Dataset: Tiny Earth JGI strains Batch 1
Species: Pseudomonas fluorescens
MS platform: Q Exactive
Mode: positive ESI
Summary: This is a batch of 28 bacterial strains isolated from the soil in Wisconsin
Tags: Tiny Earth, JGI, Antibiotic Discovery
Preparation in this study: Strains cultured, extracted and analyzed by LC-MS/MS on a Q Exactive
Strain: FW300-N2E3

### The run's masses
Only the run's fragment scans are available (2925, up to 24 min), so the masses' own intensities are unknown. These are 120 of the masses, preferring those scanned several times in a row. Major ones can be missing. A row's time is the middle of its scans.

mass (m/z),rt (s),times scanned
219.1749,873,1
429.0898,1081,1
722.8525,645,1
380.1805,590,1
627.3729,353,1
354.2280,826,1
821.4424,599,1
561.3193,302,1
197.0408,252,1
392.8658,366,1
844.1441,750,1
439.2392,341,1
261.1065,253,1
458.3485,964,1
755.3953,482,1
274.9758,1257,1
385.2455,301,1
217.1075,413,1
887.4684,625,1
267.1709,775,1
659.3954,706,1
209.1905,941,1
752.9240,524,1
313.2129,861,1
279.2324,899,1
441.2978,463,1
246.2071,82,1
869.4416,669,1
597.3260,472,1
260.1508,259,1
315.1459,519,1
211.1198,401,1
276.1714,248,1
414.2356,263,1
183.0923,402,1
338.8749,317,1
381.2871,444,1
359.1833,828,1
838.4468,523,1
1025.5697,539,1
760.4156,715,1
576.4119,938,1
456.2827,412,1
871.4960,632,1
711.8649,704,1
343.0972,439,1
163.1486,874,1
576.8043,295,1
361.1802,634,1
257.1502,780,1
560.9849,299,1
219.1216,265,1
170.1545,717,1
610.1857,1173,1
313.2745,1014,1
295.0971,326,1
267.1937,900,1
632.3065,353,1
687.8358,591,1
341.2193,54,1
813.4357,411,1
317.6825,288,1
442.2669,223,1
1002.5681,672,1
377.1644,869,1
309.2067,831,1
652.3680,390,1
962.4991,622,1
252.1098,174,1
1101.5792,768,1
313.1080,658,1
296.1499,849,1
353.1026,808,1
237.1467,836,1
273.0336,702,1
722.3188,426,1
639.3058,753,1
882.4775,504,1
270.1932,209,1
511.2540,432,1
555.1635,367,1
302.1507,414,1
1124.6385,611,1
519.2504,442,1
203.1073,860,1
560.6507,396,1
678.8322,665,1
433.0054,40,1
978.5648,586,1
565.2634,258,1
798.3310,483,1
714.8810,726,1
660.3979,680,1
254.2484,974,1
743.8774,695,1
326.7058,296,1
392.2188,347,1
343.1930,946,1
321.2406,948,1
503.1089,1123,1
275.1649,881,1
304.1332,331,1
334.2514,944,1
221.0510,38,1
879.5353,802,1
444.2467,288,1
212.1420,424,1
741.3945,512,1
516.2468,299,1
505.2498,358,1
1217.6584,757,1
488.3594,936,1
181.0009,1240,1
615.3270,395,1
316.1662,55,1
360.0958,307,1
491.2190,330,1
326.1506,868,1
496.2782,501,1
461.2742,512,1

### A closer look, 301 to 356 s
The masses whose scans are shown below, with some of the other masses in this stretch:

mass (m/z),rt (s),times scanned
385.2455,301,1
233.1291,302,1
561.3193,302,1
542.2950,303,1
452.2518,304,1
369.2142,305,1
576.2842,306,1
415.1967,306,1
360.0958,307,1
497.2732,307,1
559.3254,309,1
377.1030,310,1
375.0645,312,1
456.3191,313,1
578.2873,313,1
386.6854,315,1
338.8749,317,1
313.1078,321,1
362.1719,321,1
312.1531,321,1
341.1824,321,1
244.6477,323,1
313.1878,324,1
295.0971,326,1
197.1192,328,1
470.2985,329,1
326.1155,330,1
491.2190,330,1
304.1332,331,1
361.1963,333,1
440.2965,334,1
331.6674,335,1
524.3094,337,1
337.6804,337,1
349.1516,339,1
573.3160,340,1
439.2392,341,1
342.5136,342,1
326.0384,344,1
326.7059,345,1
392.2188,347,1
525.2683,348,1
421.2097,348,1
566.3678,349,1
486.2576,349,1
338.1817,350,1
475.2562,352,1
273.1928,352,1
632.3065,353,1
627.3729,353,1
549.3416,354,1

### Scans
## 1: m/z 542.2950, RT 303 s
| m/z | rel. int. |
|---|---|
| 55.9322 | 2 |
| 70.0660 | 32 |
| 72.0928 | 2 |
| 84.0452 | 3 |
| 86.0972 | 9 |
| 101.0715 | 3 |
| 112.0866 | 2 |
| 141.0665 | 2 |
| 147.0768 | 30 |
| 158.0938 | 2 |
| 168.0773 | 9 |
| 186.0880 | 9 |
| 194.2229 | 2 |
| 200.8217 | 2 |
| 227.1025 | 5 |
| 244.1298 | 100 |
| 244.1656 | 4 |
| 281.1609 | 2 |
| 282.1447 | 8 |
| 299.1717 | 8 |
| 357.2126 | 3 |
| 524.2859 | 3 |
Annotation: C23H40N7O8+; most likely C23H39N7O8 as [M+H]+. No structure assigned. Confidence 0.98. Class: Polypeptides.
Possible structures for C23H39N7O8 [M+H]+ (probability): CC(C)CC(NC(=O)CNC(=O)C(N)CCC(N)=O)C(=O)N1CCCC1C(=O)NC(CCC(N)=O)C(=O)O (in silico) 10%; CCC(C)C(NC(=O)CNC(=O)C(N)CCC(N)=O)C(=O)N1CCCC1C(=O)NC(CCC(N)=O)C(=O)O (in silico) 3%; not listed 87%
Assigned peaks: 70.0660 = C4H8N+; 86.0972 = C5H12N+; 147.0768 = C5H11N2O3+; 168.0773 = C7H10N3O2+; 186.0880 = C7H12N3O3+; 244.1298 = C10H18N3O4+; 244.1656 = C11H22N3O3+

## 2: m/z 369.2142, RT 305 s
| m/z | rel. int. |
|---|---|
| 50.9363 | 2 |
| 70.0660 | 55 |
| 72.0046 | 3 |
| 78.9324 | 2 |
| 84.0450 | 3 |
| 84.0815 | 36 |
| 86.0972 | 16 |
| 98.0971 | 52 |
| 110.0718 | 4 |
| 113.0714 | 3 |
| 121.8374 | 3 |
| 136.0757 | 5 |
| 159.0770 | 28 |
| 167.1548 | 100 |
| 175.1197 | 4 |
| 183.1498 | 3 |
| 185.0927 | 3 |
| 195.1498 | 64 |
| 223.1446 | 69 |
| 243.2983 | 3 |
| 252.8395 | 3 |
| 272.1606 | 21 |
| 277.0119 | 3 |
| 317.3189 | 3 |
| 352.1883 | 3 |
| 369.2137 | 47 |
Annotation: Ion formula probably C17H29N4O5+. Confidence 0.53.
Assigned peaks: 70.0660 = C4H8N+; 84.0815 = C5H10N+; 86.0972 = C5H12N+; 98.0971 = C6H12N+; 136.0757 = C8H10NO+; 159.0770 = C6H11N2O3+; 167.1548 = C10H19N2+; 175.1197 = C6H15N4O2+; 195.1498 = C11H19N2O+; 223.1446 = C12H19N2O2+; 272.1606 = C12H22N3O4+ (C5H7NO lost); 369.2137 = C17H29N4O5+ (precursor)

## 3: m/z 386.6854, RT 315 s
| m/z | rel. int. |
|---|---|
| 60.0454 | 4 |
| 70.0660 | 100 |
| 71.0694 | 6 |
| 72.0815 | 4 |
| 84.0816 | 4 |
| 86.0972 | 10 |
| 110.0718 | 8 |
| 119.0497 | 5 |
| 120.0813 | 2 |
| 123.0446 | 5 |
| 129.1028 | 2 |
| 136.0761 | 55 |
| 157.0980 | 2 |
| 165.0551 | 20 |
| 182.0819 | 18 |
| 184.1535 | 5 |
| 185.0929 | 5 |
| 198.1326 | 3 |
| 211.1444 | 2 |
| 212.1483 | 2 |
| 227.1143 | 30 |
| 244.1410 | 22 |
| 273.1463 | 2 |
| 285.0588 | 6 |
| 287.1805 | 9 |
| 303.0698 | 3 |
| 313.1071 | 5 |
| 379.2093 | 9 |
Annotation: By mass alone: 136.0761 C8H10NO+, 110.0718 C5H8N3+, 86.0972 C5H12N+. No formula scored well. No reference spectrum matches.

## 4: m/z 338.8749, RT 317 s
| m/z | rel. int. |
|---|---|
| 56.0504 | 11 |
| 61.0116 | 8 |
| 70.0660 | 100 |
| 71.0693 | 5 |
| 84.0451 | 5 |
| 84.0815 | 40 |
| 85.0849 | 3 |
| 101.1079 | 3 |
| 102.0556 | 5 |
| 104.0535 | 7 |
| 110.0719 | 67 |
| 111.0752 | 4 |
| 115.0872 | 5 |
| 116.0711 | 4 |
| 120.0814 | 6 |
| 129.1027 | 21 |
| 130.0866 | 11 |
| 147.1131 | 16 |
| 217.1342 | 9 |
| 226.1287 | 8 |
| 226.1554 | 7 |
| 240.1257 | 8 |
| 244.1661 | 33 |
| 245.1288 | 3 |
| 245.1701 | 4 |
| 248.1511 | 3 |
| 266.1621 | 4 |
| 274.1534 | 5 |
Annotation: By mass alone: 130.0866 C6H12NO2+, 129.1027 C6H13N2O+, 120.0814 C8H10N+, 115.0872 C5H11N2O+, 110.0719 C5H8N3+, 84.0815 C5H10N+. No formula scored well. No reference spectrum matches.

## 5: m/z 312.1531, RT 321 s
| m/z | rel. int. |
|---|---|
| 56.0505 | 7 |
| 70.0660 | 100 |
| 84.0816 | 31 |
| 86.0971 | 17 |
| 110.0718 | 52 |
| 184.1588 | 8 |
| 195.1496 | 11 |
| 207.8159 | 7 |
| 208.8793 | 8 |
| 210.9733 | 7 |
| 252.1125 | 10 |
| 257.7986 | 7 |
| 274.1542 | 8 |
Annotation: By mass alone: 110.0718 C5H8N3+, 86.0971 C5H12N+. No formula scored well. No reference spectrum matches.

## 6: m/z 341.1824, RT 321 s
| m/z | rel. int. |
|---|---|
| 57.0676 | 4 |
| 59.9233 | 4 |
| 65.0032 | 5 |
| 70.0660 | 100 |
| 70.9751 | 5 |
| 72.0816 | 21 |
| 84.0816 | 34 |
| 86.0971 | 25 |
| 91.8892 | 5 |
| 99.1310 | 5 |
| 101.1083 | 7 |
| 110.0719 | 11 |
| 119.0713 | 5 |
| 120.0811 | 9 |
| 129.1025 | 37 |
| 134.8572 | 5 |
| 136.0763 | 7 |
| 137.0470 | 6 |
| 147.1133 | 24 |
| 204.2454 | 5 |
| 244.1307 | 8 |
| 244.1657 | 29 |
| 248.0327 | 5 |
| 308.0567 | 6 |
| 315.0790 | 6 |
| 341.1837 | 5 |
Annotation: By mass alone: 147.1133 C6H15N2O2+, 136.0763 C8H10NO+, 129.1025 C6H13N2O+, 120.0811 C8H10N+, 110.0719 C5H8N3+, 86.0971 C5H12N+, 84.0816 C5H10N+. No formula scored well. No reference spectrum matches.

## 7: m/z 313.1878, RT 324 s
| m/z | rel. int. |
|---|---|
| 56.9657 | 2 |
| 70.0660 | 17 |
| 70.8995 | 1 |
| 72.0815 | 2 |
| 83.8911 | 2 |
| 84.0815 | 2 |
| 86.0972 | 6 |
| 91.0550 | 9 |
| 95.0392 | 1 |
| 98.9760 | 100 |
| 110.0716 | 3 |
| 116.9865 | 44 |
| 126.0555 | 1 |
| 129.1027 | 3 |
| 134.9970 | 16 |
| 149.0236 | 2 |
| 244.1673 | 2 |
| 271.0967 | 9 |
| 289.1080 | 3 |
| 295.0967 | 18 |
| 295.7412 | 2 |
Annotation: Ion formula probably C14H25N4O4+. The call may need more than this one scan. Much of the strong signal is not assigned to this ion.

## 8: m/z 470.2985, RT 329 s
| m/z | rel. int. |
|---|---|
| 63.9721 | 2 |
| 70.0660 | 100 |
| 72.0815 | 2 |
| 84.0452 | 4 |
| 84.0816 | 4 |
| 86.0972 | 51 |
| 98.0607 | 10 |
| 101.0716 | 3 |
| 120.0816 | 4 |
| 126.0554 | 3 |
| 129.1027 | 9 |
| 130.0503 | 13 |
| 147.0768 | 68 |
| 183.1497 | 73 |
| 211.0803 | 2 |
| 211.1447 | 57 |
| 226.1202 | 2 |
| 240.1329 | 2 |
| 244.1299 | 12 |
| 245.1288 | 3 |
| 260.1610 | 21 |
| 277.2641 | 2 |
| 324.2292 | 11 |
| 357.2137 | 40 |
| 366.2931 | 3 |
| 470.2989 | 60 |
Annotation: C22H40N5O6+; most likely C22H39N5O6 as [M+H]+. No structure assigned. Confidence 0.99. Class: Polypeptides.
Assigned peaks: 70.0660 = C4H8N+; 84.0452 = C4H6NO+; 86.0972 = C5H12N+; 98.0607 = C5H8NO+; 120.0816 = C8H10N+; 129.1027 = C6H13N2O+; 130.0503 = C5H8NO3+; 147.0768 = C5H11N2O3+; 183.1497 = C10H19N2O+; 211.1447 = C11H19N2O2+; 244.1299 = C10H18N3O4+; 260.1610 = C11H22N3O4+; 324.2292 = C17H30N3O3+; 357.2137 = C16H29N4O5+; 470.2989 = C22H40N5O6+ (precursor)

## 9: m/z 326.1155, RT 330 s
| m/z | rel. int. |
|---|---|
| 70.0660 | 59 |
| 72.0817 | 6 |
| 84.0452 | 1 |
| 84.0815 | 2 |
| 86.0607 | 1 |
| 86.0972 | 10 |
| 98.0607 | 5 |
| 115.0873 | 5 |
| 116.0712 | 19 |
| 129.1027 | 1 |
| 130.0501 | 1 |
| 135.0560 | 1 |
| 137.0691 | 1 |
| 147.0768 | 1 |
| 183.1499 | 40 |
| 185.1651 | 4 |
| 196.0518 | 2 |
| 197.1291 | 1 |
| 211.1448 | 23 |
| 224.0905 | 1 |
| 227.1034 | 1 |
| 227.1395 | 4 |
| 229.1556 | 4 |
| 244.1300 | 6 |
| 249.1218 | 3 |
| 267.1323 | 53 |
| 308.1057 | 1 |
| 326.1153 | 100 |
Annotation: C12H21N3NaO4S+; most likely C12H21N3O4S as [M+Na]+. No structure assigned. Another ion of the same compound would help confirm this. Confidence 0.91.
Assigned peaks: 70.0660 = C4H8N+; 72.0817 = C4H10N+; 86.0972 = C5H12N+; 98.0607 = C5H8NO+; 115.0873 = C5H11N2O+; 116.0712 = C5H10NO2+; 183.1499 = C10H19N2O+; 185.1651 = C10H21N2O+; 211.1448 = C11H19N2O2+; 227.1395 = C11H19N2O3+ (CH2NNaOS lost); 229.1556 = C11H21N2O3+ (CNNaOS lost); 244.1300 = C10H18N3O4+ (C2H3NaS lost); 249.1218 = C11H18N2NaO3+ (CH3NOS lost); 267.1323 = C11H20N2NaO4+ (CHNS lost); 326.1153 = C12H21N3NaO4S+ (precursor)

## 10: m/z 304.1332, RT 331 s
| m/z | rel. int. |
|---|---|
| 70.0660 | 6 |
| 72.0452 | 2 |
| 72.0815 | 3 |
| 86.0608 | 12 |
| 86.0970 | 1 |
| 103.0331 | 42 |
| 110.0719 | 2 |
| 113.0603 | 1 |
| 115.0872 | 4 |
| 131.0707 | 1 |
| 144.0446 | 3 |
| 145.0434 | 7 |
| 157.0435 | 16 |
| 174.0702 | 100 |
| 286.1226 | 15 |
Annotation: Comes out with scan 9, and the two masses fit one molecule, C12H21N3O4S, as [M+Na]+ there and [M+H]+ here. That would make the ion C12H22N3O4S+.
Assigned peaks: 70.0660 = C4H8N+; 86.0608 = C4H8NO+; 103.0331 = C3H7N2S+; 145.0434 = C5H9N2OS+; 157.0435 = C6H9N2OS+; 174.0702 = C6H12N3OS+; 286.1226 = C12H20N3O3S+ (H2O lost)

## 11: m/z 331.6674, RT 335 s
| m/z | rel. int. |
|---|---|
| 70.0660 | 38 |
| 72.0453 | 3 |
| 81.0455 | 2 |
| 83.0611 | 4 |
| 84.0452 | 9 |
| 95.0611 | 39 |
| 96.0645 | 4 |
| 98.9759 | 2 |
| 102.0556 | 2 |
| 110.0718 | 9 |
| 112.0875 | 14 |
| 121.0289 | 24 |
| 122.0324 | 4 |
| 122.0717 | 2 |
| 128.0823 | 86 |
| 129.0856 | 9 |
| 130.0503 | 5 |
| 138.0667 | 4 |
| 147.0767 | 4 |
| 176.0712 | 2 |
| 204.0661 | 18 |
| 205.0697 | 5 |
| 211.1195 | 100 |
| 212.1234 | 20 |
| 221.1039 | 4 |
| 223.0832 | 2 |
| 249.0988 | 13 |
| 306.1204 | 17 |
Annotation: By mass alone: 128.0823 C5H10N3O+, 112.0875 C5H10N3+, 110.0718 C5H8N3+, 95.0611 C5H7N2+, 84.0452 C4H6NO+. No formula scored well. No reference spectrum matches.

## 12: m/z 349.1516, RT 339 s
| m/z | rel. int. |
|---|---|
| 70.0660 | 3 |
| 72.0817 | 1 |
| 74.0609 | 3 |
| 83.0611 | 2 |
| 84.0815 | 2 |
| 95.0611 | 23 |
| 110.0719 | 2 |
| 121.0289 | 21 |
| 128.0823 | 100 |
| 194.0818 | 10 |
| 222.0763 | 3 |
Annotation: C16H21N4O5+; most likely C16H20N4O5 as [M+H]+. No structure assigned. Confidence 0.97. Class: Carboxylic acids and derivatives.
Possible structures for C16H20N4O5 [M+H]+ (probability): CC1OC(c2cccc(O)c2O)NC1C(=O)N(O)CCc1cnc[nH]1 15%; CC(O)C(NC(=O)c1ccccc1O)C(=O)N(O)CCc1cnc[nH]1 (in silico) 9%; CC(O)C(NC(=O)c1ccc(O)cc1)C(=O)N(O)CCc1cnc[nH]1 (in silico) 3%; not listed 73%
Assigned peaks: 95.0611 = C5H7N2+; 121.0289 = C7H5O2+; 128.0823 = C5H10N3O+; 194.0818 = C10H12NO3+

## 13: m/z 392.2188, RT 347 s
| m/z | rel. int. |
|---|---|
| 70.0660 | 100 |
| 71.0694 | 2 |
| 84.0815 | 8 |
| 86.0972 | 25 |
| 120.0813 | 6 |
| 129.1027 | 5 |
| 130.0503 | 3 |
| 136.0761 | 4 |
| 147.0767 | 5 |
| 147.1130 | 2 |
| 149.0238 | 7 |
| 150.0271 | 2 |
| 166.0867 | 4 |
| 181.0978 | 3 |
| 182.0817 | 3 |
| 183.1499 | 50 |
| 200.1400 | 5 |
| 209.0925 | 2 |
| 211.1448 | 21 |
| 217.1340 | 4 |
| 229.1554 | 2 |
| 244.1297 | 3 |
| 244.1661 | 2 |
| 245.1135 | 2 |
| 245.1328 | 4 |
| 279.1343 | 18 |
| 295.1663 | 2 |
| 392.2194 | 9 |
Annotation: C20H30N3O5+; most likely C20H29N3O5 as [M+H]+. No structure assigned. Confidence 1.00. Class: Carboxylic acids and derivatives.
Assigned peaks: 70.0660 = C4H8N+; 84.0815 = C5H10N+; 86.0972 = C5H12N+; 120.0813 = C8H10N+; 129.1027 = C6H13N2O+; 147.0767 = C5H11N2O3+; 149.0238 = C8H5O3+; 166.0867 = C9H12NO2+; 183.1499 = C10H19N2O+; 200.1400 = C9H18N3O2+; 211.1448 = C11H19N2O2+; 245.1328 = C19H17+; 279.1343 = C14H19N2O4+; 392.2194 = C20H30N3O5+ (precursor)

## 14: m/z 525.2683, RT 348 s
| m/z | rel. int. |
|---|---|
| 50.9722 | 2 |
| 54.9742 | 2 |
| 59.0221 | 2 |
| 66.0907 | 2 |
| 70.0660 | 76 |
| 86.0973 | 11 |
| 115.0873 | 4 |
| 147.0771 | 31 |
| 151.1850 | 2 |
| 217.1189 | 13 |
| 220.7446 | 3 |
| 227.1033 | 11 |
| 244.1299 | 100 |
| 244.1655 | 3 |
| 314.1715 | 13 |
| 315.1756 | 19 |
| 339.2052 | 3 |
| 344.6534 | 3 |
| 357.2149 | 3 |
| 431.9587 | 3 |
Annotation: C23H37N6O8+; most likely C23H36N6O8 as [M+H]+. No structure assigned. Confidence 0.90. Class: Polypeptides.
Possible structures for C23H36N6O8 [M+H]+ (probability): CC(C)CC(NC(=O)CNC(=O)C1CCC(=O)N1)C(=O)N1CCCC1C(=O)NC(CCC(N)=O)C(=O)O (in silico) 9%; CCC(C)C(NC(=O)CNC(=O)C1CCC(=O)N1)C(=O)N1CCCC1C(=O)NC(CCC(N)=O)C(=O)O (in silico) 4%; not listed 87%
Assigned peaks: 70.0660 = C4H8N+; 86.0973 = C5H12N+; 147.0771 = C5H11N2O3+; 217.1189 = C9H17N2O4+; 227.1033 = C10H15N2O4+; 244.1299 = C10H18N3O4+; 314.1715 = C14H24N3O5+

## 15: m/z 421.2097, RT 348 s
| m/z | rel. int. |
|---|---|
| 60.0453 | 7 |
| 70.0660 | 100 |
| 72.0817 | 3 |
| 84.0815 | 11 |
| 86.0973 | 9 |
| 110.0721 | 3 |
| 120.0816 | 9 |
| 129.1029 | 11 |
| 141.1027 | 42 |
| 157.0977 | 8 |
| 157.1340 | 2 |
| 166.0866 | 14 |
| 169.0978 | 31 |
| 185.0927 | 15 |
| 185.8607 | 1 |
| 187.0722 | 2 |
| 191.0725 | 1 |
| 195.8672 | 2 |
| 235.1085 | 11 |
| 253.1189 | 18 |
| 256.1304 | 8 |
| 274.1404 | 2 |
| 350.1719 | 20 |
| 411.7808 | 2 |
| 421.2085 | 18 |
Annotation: C20H29N4O6+; most likely C20H28N4O6 as [M+H]+. No structure assigned. Confidence 1.00. Class: Polypeptides.
Possible structures for C20H28N4O6 [M+H]+ (probability): CC(N)C(=O)N1CCCC1C(=O)NC(CO)C(=O)NC(Cc1ccccc1)C(=O)O (in silico) 22%; not listed 78%
Assigned peaks: 60.0453 = C2H6NO+; 70.0660 = C4H8N+; 84.0815 = C5H10N+; 86.0973 = C5H12N+; 120.0816 = C8H10N+; 129.1029 = C6H13N2O+; 141.1027 = C7H13N2O+; 157.0977 = C7H13N2O2+; 166.0866 = C9H12NO2+; 169.0978 = C8H13N2O2+; 185.0927 = C8H13N2O3+; 235.1085 = C12H15N2O3+; 253.1189 = C12H17N2O4+; 256.1304 = C11H18N3O4+; 350.1719 = C17H24N3O5+ (C3H5NO lost); 421.2085 = C20H29N4O6+ (precursor)

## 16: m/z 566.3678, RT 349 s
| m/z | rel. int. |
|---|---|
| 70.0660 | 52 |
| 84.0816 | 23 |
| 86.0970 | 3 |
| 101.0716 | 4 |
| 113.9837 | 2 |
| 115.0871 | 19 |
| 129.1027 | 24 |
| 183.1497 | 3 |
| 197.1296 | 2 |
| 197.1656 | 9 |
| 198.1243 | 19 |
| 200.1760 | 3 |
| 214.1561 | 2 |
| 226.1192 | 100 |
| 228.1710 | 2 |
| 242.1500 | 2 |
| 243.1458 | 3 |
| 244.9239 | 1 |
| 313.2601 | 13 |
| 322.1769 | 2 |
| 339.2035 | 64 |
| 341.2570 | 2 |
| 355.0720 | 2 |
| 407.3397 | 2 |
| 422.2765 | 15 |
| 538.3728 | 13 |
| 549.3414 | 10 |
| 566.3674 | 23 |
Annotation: C27H48N7O6+; most likely C27H47N7O6 as [M+H]+. No structure assigned. Confidence 1.00. Class: Carboxylic acids and derivatives.
Assigned peaks: 70.0660 = C4H8N+; 84.0816 = C5H10N+; 115.0871 = C5H11N2O+; 129.1027 = C6H13N2O+; 197.1656 = C11H21N2O+; 198.1243 = C9H16N3O2+; 226.1192 = C10H16N3O3+; 313.2601 = C16H33N4O2+; 339.2035 = C16H27N4O4+; 538.3728 = C26H48N7O5+ (CO lost); 549.3414 = C27H45N6O6+ (NH3 lost); 566.3674 = C27H48N7O6+ (precursor)

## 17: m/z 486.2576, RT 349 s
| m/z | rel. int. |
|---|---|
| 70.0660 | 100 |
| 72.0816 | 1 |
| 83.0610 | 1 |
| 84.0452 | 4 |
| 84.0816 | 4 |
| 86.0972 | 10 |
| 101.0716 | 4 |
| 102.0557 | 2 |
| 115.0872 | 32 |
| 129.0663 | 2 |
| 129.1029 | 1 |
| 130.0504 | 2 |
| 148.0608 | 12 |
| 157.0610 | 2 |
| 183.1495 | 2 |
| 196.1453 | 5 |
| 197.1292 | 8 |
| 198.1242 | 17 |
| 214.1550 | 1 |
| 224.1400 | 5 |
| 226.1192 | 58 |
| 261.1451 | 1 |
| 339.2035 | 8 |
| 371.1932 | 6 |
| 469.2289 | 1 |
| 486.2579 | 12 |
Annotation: C21H36N5O8+; most likely C21H35N5O8 as [M+H]+. No structure assigned. Confidence 1.00. Class: Polypeptides.
Possible structures for C21H35N5O8 [M+H]+ (probability): CC(C)CC(NC(=O)C(CCC(N)=O)NC(=O)C1CCCN1)C(=O)NC(CCC(=O)O)C(=O)O (in silico) 8%; CCC(C)C(NC(=O)C(CCC(N)=O)NC(=O)C1CCCN1)C(=O)NC(CCC(=O)O)C(=O)O (in silico) 6%; not listed 86%
Assigned peaks: 70.0660 = C4H8N+; 84.0452 = C4H6NO+; 86.0972 = C5H12N+; 101.0716 = C4H9N2O+; 115.0872 = C5H11N2O+; 148.0608 = C5H10NO4+; 196.1453 = C10H18N3O+; 197.1292 = C10H17N2O2+; 198.1242 = C9H16N3O2+; 224.1400 = C11H18N3O2+; 226.1192 = C10H16N3O3+; 371.1932 = C16H27N4O6+; 486.2579 = C21H36N5O8+ (precursor)

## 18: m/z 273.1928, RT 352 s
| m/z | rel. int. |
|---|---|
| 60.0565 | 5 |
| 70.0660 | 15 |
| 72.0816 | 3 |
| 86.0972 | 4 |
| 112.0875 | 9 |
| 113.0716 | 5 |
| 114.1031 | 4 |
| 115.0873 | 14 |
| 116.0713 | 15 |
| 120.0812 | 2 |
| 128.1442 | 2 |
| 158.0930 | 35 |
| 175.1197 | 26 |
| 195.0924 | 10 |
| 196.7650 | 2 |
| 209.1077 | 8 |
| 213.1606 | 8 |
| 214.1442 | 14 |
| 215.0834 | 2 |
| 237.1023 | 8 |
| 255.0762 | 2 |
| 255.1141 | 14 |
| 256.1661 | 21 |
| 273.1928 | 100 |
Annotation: C12H25N4O3+; most likely C12H24N4O3 as [M+H]+. No structure assigned. Confidence 0.98. Class: Carboxylic acids and derivatives.
Assigned peaks: 70.0660 = C4H8N+; 72.0816 = C4H10N+; 86.0972 = C5H12N+; 112.0875 = C5H10N3+; 113.0716 = C5H9N2O+; 114.1031 = C5H12N3+; 115.0873 = C5H11N2O+; 116.0713 = C5H10NO2+; 120.0812 = C8H10N+; 128.1442 = C8H18N+; 158.0930 = C6H12N3O2+; 175.1197 = C6H15N4O2+ (C6H10O lost); 213.1606 = C11H21N2O2+ (CH4N2O lost); 214.1442 = C11H20NO3+ (CH5N3 lost); 256.1661 = C12H22N3O3+ (NH3 lost); 273.1928 = C12H25N4O3+ (precursor)

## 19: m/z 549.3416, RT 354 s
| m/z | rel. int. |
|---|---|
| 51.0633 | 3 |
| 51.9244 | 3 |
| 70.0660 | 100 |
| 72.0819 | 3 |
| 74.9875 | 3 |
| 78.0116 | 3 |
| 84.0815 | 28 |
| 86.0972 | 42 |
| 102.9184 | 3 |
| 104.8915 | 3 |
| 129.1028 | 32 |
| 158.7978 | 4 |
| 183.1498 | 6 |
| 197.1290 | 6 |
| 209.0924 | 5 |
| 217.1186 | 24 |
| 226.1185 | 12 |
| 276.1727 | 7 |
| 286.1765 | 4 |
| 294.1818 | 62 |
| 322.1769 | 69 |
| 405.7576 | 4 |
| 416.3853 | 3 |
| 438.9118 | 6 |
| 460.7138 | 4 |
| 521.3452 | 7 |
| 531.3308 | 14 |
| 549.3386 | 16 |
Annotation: C27H45N6O6+; most likely C27H44N6O6 as [M+H]+. No structure assigned. Confidence 0.95.
Assigned peaks: 70.0660 = C4H8N+; 84.0815 = C5H10N+; 86.0972 = C5H12N+; 129.1028 = C6H13N2O+; 183.1498 = C10H19N2O+; 197.1290 = C10H17N2O2+; 209.0924 = C10H13N2O3+; 217.1186 = C9H17N2O4+; 294.1818 = C15H24N3O3+; 322.1769 = C16H24N3O4+; 521.3452 = C26H45N6O5+ (CO lost); 531.3308 = C27H43N6O5+ (H2O lost); 549.3386 = C27H45N6O6+ (precursor)

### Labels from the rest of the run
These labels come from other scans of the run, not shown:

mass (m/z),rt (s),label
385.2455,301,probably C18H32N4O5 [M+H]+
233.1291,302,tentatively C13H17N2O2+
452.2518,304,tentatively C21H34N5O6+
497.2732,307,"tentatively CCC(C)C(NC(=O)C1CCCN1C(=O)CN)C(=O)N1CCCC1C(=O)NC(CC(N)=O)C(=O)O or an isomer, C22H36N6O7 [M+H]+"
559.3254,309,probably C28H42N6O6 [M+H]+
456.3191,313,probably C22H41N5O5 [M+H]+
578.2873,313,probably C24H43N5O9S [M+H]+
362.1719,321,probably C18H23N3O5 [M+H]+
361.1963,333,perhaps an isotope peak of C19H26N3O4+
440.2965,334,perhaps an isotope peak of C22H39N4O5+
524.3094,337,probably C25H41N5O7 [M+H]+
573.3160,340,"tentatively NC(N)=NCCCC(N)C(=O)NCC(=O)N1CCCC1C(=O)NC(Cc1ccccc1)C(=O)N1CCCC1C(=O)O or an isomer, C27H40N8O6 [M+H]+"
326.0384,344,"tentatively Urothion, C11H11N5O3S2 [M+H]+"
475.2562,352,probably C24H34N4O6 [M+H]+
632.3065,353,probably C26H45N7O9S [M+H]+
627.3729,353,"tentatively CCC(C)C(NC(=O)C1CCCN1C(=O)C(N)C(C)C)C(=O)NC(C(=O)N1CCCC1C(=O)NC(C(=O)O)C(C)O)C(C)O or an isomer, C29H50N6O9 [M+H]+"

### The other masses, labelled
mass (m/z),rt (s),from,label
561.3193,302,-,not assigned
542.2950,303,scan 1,probably C23H39N7O8 [M+H]+
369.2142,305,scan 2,tentatively C17H29N4O5+
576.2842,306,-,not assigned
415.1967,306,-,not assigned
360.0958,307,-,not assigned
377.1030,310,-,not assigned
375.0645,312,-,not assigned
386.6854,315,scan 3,not assigned
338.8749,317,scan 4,not assigned
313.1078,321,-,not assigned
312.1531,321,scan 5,not assigned
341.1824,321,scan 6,not assigned
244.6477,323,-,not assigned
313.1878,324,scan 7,tentatively C14H25N4O4+ (the spectrum may be mixed)
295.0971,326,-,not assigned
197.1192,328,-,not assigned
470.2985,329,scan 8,probably C22H39N5O6 [M+H]+
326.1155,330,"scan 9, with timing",probably [M+Na]+ of the molecule that gives 304.1332 (C12H21N3O4S)
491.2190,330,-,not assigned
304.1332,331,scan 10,probably C12H21N3O4S [M+H]+
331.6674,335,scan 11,not assigned
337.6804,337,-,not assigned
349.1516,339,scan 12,probably C16H20N4O5 [M+H]+
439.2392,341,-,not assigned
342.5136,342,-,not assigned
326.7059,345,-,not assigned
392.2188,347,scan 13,probably C20H29N3O5 [M+H]+
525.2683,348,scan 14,probably C23H36N6O8 [M+H]+
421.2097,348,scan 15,probably C20H28N4O6 [M+H]+
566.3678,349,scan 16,probably C27H47N7O6 [M+H]+
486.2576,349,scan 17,probably C21H35N5O8 [M+H]+
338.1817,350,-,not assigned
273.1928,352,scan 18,probably C12H24N4O3 [M+H]+
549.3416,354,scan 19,probably C27H44N6O6 [M+H]+

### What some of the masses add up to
- At 331 s, 2 masses probably come from one molecule, C12H21N3O4S: 304.1332 [M+H]+ and 326.1155 [M+Na]+.